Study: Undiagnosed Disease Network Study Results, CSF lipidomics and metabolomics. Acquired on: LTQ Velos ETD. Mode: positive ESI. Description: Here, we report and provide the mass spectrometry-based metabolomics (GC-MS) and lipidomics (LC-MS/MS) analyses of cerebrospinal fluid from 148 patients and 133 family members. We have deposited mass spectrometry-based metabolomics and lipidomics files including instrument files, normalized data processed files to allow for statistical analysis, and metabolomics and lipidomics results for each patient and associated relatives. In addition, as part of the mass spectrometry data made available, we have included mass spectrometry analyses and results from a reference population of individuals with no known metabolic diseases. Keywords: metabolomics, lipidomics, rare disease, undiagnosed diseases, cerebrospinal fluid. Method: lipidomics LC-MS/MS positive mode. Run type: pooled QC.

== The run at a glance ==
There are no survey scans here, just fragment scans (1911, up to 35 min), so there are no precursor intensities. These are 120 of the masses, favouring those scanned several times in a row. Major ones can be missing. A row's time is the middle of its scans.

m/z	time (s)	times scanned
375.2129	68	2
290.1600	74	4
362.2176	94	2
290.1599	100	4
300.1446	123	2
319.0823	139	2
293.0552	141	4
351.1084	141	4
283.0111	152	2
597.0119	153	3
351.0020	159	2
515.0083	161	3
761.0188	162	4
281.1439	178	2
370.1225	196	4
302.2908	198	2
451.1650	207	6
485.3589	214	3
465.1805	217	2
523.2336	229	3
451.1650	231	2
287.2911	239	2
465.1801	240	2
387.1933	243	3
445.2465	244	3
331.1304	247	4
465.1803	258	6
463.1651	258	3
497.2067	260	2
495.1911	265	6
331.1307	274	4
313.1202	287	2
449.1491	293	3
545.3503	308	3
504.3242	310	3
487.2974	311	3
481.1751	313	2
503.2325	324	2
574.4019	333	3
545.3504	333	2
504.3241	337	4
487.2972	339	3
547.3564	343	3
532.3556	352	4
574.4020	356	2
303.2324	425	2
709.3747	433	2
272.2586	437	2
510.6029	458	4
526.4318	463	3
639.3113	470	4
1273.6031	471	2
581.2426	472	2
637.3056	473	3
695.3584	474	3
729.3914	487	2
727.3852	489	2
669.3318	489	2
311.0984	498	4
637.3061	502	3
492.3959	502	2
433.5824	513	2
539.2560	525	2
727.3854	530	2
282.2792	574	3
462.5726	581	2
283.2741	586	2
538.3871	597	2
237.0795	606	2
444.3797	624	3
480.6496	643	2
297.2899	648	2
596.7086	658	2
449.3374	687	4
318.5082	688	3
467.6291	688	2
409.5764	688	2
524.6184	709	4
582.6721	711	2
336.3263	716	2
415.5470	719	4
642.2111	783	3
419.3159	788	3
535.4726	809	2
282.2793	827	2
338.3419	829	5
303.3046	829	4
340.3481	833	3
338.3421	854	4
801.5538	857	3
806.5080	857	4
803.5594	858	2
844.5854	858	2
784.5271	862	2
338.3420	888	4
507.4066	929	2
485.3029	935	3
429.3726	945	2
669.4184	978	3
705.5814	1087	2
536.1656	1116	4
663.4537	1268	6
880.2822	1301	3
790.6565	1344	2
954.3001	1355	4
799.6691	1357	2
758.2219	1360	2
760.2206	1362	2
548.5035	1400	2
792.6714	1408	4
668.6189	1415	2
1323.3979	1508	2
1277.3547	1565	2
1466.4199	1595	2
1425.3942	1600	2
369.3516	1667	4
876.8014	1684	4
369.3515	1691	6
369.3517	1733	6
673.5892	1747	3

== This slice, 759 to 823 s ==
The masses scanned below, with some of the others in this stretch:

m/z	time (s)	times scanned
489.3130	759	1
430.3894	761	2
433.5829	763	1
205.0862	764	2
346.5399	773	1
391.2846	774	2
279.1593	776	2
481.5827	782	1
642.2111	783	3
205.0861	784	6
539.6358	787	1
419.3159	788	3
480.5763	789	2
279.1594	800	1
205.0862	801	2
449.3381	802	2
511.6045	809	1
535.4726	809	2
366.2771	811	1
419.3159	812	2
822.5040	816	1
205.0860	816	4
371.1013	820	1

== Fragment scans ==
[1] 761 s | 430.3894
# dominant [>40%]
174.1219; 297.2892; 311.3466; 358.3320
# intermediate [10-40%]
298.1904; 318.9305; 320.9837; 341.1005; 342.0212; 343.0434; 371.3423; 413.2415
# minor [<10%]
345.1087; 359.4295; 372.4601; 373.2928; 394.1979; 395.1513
Composition C25H52NO4+; not identified further. This scan alone may not settle the call.

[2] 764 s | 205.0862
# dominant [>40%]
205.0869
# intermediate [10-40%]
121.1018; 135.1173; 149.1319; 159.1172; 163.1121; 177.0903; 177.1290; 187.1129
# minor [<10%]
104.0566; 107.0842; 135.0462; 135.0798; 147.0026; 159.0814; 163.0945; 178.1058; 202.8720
Ion formula probably C12H13O3+. This scan alone may not settle the call.

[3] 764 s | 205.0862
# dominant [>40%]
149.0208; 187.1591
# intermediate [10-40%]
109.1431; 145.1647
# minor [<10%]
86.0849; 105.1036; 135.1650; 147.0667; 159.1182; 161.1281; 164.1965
Ion formula probably C12H13O3+. This scan alone may not settle the call. Some main peaks are unassigned, so the spectrum may be mixed.

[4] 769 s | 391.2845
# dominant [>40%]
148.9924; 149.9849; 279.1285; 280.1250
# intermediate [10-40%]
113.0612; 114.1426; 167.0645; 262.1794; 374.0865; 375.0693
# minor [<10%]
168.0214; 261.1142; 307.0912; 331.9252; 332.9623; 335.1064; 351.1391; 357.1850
Ion formula probably C24H39O4+. Some main peaks are unassigned, so the spectrum may be mixed.

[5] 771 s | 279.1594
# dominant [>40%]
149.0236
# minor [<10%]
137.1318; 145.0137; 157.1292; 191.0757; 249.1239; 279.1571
Tentatively Dibutyl phthalate, CCCCOC(=O)c1ccccc1C(=O)OCCCC or a related isomer (C16H22O4, [M+H]+). Class: Benzene and substituted derivatives.
Peak assignments: 149.0236: C8H5O3+ loss of C8H18O | 279.1571: C16H23O4+ precursor

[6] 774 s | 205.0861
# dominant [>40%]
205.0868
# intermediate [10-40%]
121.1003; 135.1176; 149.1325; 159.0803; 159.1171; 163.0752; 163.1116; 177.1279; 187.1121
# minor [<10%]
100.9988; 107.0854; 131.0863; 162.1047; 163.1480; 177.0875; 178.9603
Ion formula probably C12H13O3+. This scan alone may not settle the call.

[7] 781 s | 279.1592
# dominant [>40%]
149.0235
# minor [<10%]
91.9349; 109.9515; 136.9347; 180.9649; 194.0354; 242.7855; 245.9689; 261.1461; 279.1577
Ion C16H23O4+, likely [M+H]+ of C16H22O4; structure open. Class: Benzene and substituted derivatives.
Candidates for C16H22O4 [M+H]+, with the chance of each: Diisobutyl phthalate, CC(C)COC(=O)c1ccccc1C(=O)OCC(C)C, p=0.29 | Dibutyl phthalate, CCCCOC(=O)c1ccccc1C(=O)OCCCC, p=0.07 | Octyl hydrogen phthalate, CCCCCCCCOC(=O)c1ccccc1C(=O)O, p=0.05 | none of these, p=0.59
Peak assignments: 149.0235: C8H5O3+ loss of C8H18O | 279.1577: C16H23O4+ precursor

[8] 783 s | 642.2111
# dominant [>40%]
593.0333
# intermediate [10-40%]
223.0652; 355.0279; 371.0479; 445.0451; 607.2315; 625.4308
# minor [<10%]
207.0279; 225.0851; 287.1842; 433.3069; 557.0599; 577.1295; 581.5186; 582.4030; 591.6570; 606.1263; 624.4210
Likely siloxane background ion. This scan alone may not settle the call.

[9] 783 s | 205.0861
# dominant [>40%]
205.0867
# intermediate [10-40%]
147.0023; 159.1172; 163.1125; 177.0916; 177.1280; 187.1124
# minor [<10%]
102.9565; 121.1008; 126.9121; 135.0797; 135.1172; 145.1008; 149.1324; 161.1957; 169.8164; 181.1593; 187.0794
Ion formula probably C12H13O3+. This scan alone may not settle the call.

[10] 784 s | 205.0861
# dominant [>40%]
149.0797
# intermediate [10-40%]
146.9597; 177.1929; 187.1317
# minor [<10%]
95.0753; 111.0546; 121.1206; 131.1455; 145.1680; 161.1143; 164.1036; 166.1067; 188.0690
Ion formula probably C12H13O3+. This scan alone may not settle the call. Some main peaks are unassigned, so the spectrum may be mixed.

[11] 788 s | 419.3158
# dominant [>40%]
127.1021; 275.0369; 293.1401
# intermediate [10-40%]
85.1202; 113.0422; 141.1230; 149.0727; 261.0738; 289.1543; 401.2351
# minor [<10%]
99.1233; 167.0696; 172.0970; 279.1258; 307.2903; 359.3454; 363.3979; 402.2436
Composition C26H43O4+; not identified further. This scan alone may not settle the call. Some main peaks are unassigned, so the spectrum may be mixed.

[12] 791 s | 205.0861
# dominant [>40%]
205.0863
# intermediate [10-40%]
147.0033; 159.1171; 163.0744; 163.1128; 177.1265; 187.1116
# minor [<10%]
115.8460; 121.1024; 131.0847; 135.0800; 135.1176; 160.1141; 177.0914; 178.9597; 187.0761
Ion formula probably C12H13O3+. This scan alone may not settle the call.

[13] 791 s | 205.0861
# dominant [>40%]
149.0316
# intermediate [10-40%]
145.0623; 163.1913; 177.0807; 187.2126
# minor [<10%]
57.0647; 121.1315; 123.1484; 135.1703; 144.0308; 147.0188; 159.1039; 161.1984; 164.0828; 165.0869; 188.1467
Ion formula probably C12H13O3+. This scan alone may not settle the call. Some main peaks are unassigned, so the spectrum may be mixed.

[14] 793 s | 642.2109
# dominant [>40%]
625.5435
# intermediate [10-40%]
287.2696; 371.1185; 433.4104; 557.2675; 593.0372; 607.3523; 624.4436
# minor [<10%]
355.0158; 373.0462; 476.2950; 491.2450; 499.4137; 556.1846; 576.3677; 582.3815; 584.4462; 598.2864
Likely siloxane background ion. This scan alone may not settle the call.

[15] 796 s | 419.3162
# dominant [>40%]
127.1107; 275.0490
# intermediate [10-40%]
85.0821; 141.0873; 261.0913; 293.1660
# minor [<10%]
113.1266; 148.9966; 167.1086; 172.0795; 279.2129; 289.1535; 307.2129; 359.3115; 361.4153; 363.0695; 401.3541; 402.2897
Composition C26H43O4+; not identified further. This scan alone may not settle the call. Some main peaks are unassigned, so the spectrum may be mixed.

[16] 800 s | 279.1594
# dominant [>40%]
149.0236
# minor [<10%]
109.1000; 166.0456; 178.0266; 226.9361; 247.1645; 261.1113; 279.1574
Tentatively Dibutyl phthalate, CCCCOC(=O)c1ccccc1C(=O)OCCCC or a related isomer (C16H22O4, [M+H]+). Class: Benzene and substituted derivatives.
Peak assignments: 149.0236: C8H5O3+ loss of C8H18O | 279.1574: C16H23O4+ precursor

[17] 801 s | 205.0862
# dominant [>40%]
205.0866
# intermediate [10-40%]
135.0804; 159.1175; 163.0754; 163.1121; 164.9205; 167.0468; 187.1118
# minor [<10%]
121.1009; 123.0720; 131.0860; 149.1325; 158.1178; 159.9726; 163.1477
Ion formula probably C12H13O3+. This scan alone may not settle the call.

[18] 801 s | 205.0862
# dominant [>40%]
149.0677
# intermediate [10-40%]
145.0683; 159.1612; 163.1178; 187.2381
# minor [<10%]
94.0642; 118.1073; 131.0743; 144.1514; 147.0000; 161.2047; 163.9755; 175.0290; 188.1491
Ion formula probably C12H13O3+. This scan alone may not settle the call. Some main peaks are unassigned, so the spectrum may be mixed.

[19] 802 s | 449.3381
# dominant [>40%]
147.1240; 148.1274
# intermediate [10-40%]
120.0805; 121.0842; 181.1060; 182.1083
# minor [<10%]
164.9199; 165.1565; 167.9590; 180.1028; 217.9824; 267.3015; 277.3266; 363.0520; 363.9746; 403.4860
Ion formula probably C26H45N2O4+. This scan alone may not settle the call.

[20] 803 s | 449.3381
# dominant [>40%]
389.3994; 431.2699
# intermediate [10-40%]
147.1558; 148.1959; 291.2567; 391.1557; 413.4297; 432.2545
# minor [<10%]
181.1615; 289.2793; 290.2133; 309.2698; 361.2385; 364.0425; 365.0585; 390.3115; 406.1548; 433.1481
Ion formula probably C26H45N2O4+. This scan alone may not settle the call. Some main peaks are unassigned, so the spectrum may be mixed.

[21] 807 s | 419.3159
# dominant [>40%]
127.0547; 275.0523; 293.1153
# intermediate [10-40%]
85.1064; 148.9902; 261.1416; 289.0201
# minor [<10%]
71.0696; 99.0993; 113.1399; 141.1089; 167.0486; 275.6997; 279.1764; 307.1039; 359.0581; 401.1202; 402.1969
Ion formula probably C26H43O4+. Some main peaks are unassigned, so the spectrum may be mixed.

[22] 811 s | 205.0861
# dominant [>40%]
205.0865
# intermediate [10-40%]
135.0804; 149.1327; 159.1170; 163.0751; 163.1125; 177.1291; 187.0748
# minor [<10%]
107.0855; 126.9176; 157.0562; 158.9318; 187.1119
Ion formula probably C12H13O3+. This scan alone may not settle the call.

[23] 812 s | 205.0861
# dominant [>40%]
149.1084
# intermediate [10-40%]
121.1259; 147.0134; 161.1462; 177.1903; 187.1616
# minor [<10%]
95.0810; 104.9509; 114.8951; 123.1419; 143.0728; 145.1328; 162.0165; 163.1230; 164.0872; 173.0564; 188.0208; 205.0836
Ion formula probably C12H13O3+. This scan alone may not settle the call. Some main peaks are unassigned, so the spectrum may be mixed.

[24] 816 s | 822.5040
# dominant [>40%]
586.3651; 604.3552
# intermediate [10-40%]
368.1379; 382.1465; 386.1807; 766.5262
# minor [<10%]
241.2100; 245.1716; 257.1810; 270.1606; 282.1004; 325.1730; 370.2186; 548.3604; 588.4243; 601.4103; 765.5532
Ion C48H69N3NaO7+, likely [M+Na]+ of C48H69N3O7; structure open. This scan alone may not settle the call.
Candidates for C48H69N3O7 [M+Na]+, with the chance of each: CC(C)(C)c1cc(Cn2c(=O)n(Cc3cc(C(C)(C)C)c(O)c(C(C)(C)C)c3)c(=O)n(Cc3cc(C(C)(C)C)c(O)c(C(C)(C)CO)c3)c2=O)cc(C(C)(C)C)c1O (in silico), p=0.05 | CC(C)(C)c1cc(Cn2c(=O)n(Cc3cc(C(C)(C)C)c(O)c(C(C)(C)C)c3)c(=O)n(C(O)c3cc(C(C)(C)C)c(O)c(C(C)(C)C)c3)c2=O)cc(C(C)(C)C)c1O (in silico), p=0.03 | CC(C)(C)c1cc(Cn2c(=O)n(Cc3cc(C(C)(C)C)c(O)c(C(C)(C)C)c3)c(=O)n(Cc3cc(C(C)(C)C)c(O)c(C(C)(C)C)c3O)c2=O)cc(C(C)(C)C)c1O (in silico), p=0.03 | none of these, p=0.89
Peak assignments: 325.1730: C14H26N2NaO5+ | 368.1379: C21H19N3NaO2+ | 382.1465: C28H18N2+• | 386.1807: C19H27N2NaO5+• | 588.4243: C33H59NNaO6+ | 604.3552: C39H49NaO4+•

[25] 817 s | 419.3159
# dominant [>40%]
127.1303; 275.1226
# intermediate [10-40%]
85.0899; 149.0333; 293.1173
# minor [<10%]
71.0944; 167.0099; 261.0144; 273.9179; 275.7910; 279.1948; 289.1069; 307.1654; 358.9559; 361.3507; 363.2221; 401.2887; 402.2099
Ion formula probably C26H43O4+. This scan alone may not settle the call. Some main peaks are unassigned, so the spectrum may be mixed.

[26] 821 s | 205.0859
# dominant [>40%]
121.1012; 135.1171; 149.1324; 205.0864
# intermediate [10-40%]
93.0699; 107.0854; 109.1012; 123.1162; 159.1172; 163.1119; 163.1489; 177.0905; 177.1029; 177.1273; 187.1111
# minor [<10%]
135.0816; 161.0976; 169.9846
Composition C12H13O3+; not identified further. This scan alone may not settle the call.

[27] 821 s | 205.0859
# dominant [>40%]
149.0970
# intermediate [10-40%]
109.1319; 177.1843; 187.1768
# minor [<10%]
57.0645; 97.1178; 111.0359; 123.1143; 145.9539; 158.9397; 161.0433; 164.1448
Ion C12H13O3+, likely [M+H]+ of C12H12O3; structure open.
Candidates for C12H12O3 [M+H]+, with the chance of each: 4-ethyl-7-methoxycoumarin, CCc1cc(=O)oc2cc(OC)ccc12, p=0.34 | none of these, p=0.66
Peak assignments: 149.0970: C10H13O+ loss of C2O2

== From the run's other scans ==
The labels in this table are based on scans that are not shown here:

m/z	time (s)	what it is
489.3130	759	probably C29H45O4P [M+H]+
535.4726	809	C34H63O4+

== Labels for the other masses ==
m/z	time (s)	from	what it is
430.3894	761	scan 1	probably C25H52NO4+
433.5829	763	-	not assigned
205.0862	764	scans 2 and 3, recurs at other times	tentatively C12H13O3+ (perhaps background, or a peak's tail)
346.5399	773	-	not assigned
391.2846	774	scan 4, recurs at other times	tentatively C24H39O4+ (the spectrum may be mixed) (perhaps background, or a peak's tail)
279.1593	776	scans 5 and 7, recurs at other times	tentatively Dibutyl phthalate or an isomer, C16H22O4 [M+H]+, usually a lab contaminant (perhaps background, or a peak's tail)
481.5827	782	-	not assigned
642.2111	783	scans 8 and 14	probably a siloxane background ion
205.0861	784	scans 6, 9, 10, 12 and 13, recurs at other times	tentatively C12H13O3+ (perhaps background, or a peak's tail)
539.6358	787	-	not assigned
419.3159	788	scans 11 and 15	probably C26H43O4+ (the spectrum may be mixed)
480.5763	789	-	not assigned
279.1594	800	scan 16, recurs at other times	tentatively Dibutyl phthalate or an isomer, C16H22O4 [M+H]+, usually a lab contaminant (perhaps background, or a peak's tail)
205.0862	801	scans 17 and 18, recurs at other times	tentatively C12H13O3+ (perhaps background, or a peak's tail)
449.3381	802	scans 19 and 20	tentatively C26H45N2O4+
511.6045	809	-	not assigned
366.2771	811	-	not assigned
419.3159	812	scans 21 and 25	tentatively C26H43O4+ (the spectrum may be mixed)
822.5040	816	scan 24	probably C48H69N3O7 [M+Na]+
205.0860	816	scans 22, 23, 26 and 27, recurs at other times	probably C12H12O3 [M+H]+ (perhaps background, or a peak's tail)
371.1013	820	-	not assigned